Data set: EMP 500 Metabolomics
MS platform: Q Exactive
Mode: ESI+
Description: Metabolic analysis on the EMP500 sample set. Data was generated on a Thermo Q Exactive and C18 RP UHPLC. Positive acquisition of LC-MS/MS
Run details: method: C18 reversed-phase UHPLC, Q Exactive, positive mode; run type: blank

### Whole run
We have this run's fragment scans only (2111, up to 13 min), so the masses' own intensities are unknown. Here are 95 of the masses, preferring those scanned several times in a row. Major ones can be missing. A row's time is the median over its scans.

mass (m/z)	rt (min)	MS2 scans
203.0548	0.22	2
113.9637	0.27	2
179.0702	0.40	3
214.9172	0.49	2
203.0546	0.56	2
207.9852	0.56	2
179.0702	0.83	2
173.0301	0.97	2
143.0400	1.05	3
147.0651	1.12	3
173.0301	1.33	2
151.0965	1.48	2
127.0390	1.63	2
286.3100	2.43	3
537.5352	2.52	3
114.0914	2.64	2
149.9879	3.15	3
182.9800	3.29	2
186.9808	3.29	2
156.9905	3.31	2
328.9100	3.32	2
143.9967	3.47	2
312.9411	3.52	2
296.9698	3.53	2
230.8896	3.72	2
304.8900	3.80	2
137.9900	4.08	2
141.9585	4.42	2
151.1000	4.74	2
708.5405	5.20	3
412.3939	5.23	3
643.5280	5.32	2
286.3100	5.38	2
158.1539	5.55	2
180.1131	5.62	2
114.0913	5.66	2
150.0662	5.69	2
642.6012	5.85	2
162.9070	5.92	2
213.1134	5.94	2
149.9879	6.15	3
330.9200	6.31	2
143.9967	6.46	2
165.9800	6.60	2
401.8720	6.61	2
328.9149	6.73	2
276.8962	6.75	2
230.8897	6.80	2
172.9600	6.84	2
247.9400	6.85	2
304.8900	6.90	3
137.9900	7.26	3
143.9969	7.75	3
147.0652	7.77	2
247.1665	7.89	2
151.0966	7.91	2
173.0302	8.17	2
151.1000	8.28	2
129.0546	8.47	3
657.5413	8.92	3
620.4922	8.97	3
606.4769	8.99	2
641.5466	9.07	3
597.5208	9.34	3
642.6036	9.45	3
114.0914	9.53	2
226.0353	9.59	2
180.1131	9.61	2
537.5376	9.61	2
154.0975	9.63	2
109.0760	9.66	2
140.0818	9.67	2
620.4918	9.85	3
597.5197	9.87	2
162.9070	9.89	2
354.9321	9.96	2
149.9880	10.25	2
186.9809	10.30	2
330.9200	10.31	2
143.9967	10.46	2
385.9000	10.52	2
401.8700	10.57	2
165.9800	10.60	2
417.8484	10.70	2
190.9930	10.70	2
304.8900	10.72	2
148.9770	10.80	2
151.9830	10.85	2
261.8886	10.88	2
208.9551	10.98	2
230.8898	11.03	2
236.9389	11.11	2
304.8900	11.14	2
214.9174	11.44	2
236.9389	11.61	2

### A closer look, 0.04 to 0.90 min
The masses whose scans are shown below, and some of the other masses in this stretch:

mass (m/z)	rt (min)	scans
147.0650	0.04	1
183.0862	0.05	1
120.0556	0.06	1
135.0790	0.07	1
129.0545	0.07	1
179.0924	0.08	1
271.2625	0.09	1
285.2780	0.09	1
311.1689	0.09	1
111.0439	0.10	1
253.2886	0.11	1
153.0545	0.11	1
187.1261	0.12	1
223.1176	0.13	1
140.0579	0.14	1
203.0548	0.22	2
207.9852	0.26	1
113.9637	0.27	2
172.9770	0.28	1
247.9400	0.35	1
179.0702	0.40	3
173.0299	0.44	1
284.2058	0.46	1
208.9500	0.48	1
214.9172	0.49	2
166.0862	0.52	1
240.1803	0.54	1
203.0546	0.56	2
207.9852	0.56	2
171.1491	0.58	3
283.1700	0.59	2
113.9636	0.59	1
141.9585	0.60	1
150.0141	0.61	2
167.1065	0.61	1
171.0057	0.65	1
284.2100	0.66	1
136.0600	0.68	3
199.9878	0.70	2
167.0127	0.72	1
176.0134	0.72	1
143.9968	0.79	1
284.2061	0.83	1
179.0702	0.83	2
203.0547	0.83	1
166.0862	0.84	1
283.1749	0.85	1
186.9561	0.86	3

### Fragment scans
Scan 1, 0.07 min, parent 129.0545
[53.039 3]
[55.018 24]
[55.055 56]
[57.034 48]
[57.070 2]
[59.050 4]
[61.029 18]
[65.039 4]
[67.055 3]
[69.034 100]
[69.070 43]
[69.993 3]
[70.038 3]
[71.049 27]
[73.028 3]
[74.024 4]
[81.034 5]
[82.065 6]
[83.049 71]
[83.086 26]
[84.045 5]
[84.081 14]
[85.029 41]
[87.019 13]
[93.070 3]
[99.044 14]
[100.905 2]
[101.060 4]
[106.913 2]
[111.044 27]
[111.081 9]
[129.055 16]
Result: The ion is best explained as C6H9O3+.

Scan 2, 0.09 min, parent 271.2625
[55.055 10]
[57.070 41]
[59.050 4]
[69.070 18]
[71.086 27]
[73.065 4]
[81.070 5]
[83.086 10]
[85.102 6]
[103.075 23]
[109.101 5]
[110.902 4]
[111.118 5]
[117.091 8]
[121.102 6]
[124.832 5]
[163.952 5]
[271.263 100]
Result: Ion C17H35O2+, likely [M+H]+ of C17H34O2; structure open. Class: Fatty Acyls.
Structure candidates for C17H34O2 [M+H]+, most likely first: 37% Methyl hexadecanoate, CCCCCCCCCCCCCCCC(=O)OC; 63% other

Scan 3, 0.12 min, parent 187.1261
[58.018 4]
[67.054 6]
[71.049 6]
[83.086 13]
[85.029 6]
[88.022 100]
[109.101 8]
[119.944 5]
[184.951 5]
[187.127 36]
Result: Ion C9H19N2S+, likely [M+H]+ of C9H18N2S; structure open.
Structure candidates for C9H18N2S [M+H]+, most likely first: 38% 3-cyclohexyl-1,1-dimethylthiourea, CN(C)C(=S)NC1CCCCC1; 62% other

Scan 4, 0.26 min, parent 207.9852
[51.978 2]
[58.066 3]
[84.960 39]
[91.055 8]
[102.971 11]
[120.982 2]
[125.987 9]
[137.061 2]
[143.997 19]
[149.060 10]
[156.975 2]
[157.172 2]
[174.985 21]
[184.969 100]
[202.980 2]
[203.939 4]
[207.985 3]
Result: Likely inorganic or metal-containing ion.

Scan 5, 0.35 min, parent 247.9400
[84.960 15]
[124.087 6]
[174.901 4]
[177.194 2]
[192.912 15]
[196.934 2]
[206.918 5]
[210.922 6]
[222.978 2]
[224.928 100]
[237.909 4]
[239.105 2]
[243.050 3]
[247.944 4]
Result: Likely inorganic or metal-containing ion.

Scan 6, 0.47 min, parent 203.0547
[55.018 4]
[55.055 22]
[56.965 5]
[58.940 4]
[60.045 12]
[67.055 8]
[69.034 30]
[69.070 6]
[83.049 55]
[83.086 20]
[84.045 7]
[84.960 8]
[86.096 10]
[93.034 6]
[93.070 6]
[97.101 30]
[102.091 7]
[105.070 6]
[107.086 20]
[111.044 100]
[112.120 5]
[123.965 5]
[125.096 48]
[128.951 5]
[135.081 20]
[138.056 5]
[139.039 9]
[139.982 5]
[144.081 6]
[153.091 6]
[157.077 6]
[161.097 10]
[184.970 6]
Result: Fragment formulas: 111.044 C6H7O2+, 83.049 C5H7O+, 69.034 C4H5O+, 55.055 C4H7+. Ion formula C8H11O6+; adduct and structure open.
Structure candidates for C8H10O6 [M+H]+, most likely first: 14% diformyl hexanedioate, O=COC(=O)CCCCC(=O)OC=O; 4% O=COC1COC2C(OC=O)COC12 (in silico); 82% other

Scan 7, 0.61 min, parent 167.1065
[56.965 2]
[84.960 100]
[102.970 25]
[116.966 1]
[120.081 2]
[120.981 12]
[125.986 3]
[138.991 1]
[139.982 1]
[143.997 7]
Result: Best ion formula, uncertain: C10H15O2+. Some main peaks are unassigned, so the spectrum may be mixed.

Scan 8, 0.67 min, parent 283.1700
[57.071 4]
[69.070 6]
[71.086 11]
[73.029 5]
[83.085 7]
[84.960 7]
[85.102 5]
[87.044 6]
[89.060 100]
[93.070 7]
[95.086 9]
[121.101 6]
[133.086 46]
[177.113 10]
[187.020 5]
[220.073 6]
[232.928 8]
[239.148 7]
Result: Small ions: 133.086 C6H13O3+, 95.086 C7H11+, 93.070 C7H9+, 89.060 C4H9O2+, 71.086 C5H11+.

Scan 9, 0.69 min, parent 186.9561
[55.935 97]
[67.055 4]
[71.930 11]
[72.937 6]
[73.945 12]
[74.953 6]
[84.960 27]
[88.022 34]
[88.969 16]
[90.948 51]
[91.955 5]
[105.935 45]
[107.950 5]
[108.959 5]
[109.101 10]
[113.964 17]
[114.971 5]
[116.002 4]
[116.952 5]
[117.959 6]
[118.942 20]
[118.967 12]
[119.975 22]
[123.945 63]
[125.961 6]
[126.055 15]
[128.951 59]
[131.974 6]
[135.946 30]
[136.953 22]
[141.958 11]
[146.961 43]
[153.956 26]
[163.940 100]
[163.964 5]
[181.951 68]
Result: Likely inorganic or metal-containing ion.

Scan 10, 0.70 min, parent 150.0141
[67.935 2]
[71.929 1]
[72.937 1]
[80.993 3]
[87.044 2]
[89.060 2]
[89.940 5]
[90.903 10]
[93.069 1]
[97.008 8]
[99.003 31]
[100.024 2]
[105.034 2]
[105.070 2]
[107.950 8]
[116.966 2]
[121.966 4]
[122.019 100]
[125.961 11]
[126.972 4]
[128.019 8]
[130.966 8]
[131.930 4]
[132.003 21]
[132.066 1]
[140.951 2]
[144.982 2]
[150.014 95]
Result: Precursor loses H2O to 132.003, CO to 122.019.

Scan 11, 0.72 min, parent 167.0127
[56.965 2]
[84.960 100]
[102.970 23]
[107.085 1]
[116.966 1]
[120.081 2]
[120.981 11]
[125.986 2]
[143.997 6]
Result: Likely inorganic or metal-containing ion.

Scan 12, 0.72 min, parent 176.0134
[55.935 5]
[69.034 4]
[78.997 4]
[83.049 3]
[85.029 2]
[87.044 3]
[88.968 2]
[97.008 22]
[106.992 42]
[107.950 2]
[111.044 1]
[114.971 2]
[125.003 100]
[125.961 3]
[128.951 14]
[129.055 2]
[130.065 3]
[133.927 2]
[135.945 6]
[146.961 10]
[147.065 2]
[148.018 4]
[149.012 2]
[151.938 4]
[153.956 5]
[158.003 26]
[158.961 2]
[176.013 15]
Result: Likely inorganic or metal-containing ion. A better scan would help confirm this.

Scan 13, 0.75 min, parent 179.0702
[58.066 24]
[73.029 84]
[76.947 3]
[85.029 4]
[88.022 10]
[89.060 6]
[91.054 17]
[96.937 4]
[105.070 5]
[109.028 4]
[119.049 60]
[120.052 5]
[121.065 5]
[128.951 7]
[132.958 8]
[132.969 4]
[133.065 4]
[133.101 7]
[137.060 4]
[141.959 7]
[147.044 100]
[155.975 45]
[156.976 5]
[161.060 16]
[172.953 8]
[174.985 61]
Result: Peaks explained: 147.044 C9H7O2+, 119.049 C8H7O+, 91.054 C7H7+, 73.029 C3H5O2+. Ion C10H11O3+, likely [M+H]+ of C10H10O3; structure open.

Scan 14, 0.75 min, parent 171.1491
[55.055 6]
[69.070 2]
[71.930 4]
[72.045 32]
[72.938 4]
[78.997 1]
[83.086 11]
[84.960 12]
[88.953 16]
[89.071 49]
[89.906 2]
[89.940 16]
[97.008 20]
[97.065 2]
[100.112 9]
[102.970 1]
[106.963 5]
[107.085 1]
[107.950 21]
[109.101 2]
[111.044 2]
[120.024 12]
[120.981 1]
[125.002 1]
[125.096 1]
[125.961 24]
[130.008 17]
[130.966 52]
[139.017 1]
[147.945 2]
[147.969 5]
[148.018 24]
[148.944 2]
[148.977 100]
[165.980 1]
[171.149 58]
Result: Fragment formulas: 100.112 C6H14N+, 89.071 C3H9N2O+, 83.086 C6H11+, 72.045 C3H6NO+, 55.055 C4H7+. Best ion formula, uncertain: C9H19N2O+. Some main peaks are unassigned, so the spectrum may be mixed.

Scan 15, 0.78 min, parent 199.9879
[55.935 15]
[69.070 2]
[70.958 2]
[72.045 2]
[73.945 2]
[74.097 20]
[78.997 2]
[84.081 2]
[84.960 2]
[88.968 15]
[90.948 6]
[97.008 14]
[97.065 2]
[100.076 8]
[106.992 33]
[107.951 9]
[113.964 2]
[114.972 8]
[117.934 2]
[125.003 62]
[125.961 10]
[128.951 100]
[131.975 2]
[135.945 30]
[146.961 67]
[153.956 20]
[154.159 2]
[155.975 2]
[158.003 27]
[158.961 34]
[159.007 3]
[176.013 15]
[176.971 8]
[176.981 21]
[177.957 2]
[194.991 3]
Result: Likely iron adduct ion: FeC5H8N2O3+.

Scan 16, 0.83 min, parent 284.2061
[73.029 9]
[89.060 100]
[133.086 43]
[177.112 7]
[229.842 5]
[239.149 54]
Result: Ion C12H30NO6+, likely [M+NH4]+ of C12H26O6; structure open. Class: Organooxygen compounds.
Structure candidates for C12H26O6 [M+NH4]+, most likely first: 33% 3,6,9,12,15-Pentaoxaheptadecan-1-ol, CCOCCOCCOCCOCCOCCO; 67% other

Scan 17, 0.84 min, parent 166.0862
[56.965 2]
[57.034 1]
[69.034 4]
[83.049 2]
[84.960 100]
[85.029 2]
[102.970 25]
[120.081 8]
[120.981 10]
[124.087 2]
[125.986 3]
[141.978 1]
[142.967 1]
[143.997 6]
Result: Ion formula C9H12NO2+; adduct and structure open. Some main peaks are unassigned, so the spectrum may be mixed.

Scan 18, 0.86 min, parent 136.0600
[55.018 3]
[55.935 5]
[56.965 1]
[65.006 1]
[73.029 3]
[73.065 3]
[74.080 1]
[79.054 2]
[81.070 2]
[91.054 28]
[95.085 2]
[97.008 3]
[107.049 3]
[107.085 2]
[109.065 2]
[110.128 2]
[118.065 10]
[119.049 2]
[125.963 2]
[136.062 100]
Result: Small ions: 73.065 C4H9O+, 73.029 C3H5O2+.

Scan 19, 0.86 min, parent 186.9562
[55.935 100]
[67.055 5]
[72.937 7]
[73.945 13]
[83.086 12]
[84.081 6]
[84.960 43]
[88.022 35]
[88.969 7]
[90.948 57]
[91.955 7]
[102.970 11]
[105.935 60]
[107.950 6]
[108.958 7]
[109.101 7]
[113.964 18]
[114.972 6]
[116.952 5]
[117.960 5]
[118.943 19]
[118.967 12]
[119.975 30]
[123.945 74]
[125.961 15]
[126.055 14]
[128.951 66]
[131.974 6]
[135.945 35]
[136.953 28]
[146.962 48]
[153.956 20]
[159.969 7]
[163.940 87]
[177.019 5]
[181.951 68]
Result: Likely inorganic or metal-containing ion.

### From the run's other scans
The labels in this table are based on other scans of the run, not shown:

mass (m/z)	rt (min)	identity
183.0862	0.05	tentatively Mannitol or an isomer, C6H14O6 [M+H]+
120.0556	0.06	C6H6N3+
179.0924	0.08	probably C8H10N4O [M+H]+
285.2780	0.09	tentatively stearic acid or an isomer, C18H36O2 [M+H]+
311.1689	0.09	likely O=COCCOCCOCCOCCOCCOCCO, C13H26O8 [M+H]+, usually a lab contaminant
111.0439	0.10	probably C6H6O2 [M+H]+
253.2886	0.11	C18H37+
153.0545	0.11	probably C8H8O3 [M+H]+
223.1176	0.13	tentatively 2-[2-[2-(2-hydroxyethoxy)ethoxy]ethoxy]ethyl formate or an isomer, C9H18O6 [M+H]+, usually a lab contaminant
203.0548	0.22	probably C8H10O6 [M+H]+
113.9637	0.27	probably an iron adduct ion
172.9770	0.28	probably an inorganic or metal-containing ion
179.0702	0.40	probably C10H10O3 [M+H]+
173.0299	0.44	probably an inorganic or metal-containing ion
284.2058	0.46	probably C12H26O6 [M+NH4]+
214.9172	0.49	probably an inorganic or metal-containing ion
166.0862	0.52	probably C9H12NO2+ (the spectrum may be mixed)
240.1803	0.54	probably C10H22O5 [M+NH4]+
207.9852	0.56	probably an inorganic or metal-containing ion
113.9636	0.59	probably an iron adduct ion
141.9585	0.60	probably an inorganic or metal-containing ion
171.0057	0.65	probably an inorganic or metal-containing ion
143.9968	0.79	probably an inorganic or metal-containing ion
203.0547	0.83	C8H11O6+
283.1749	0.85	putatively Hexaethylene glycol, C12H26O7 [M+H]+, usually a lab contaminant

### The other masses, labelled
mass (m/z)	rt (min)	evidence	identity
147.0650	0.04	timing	probably [M+H-2H2O]+ of the molecule that gives 183.0862 (tentatively Mannitol or an isomer)
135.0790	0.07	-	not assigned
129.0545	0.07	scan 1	C6H9O3+
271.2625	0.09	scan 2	probably C17H34O2 [M+H]+
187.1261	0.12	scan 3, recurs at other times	probably C9H18N2S [M+H]+ (perhaps background, or a peak's tail)
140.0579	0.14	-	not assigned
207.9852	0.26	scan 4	probably an inorganic or metal-containing ion
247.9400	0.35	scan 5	probably an inorganic or metal-containing ion
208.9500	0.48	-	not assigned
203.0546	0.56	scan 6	C8H11O6+
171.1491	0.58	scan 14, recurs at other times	tentatively C9H19N2O+ (the spectrum may be mixed) (perhaps background, or a peak's tail)
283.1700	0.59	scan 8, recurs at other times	not assigned (perhaps background, or a peak's tail)
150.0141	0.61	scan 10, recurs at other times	not assigned (perhaps background, or a peak's tail)
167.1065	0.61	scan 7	tentatively C10H15O2+ (the spectrum may be mixed)
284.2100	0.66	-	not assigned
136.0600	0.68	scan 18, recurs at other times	not assigned (perhaps background, or a peak's tail)
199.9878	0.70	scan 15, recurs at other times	probably an iron adduct ion (perhaps background, or a peak's tail)
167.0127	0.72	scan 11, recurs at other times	probably an inorganic or metal-containing ion (perhaps background, or a peak's tail)
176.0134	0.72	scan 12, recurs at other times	probably an inorganic or metal-containing ion (perhaps background, or a peak's tail)
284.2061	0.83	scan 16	probably C12H26O6 [M+NH4]+
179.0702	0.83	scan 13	probably C10H10O3 [M+H]+
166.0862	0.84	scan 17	probably C9H12NO2+ (the spectrum may be mixed)
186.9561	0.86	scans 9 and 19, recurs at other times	probably an inorganic or metal-containing ion (perhaps background, or a peak's tail)

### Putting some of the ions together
- At 0.05 min, 2 masses probably come from one molecule, tentatively Mannitol or an isomer (C6H14O6): 183.0862 [M+H]+ and 147.0650 [M+H-2H2O]+.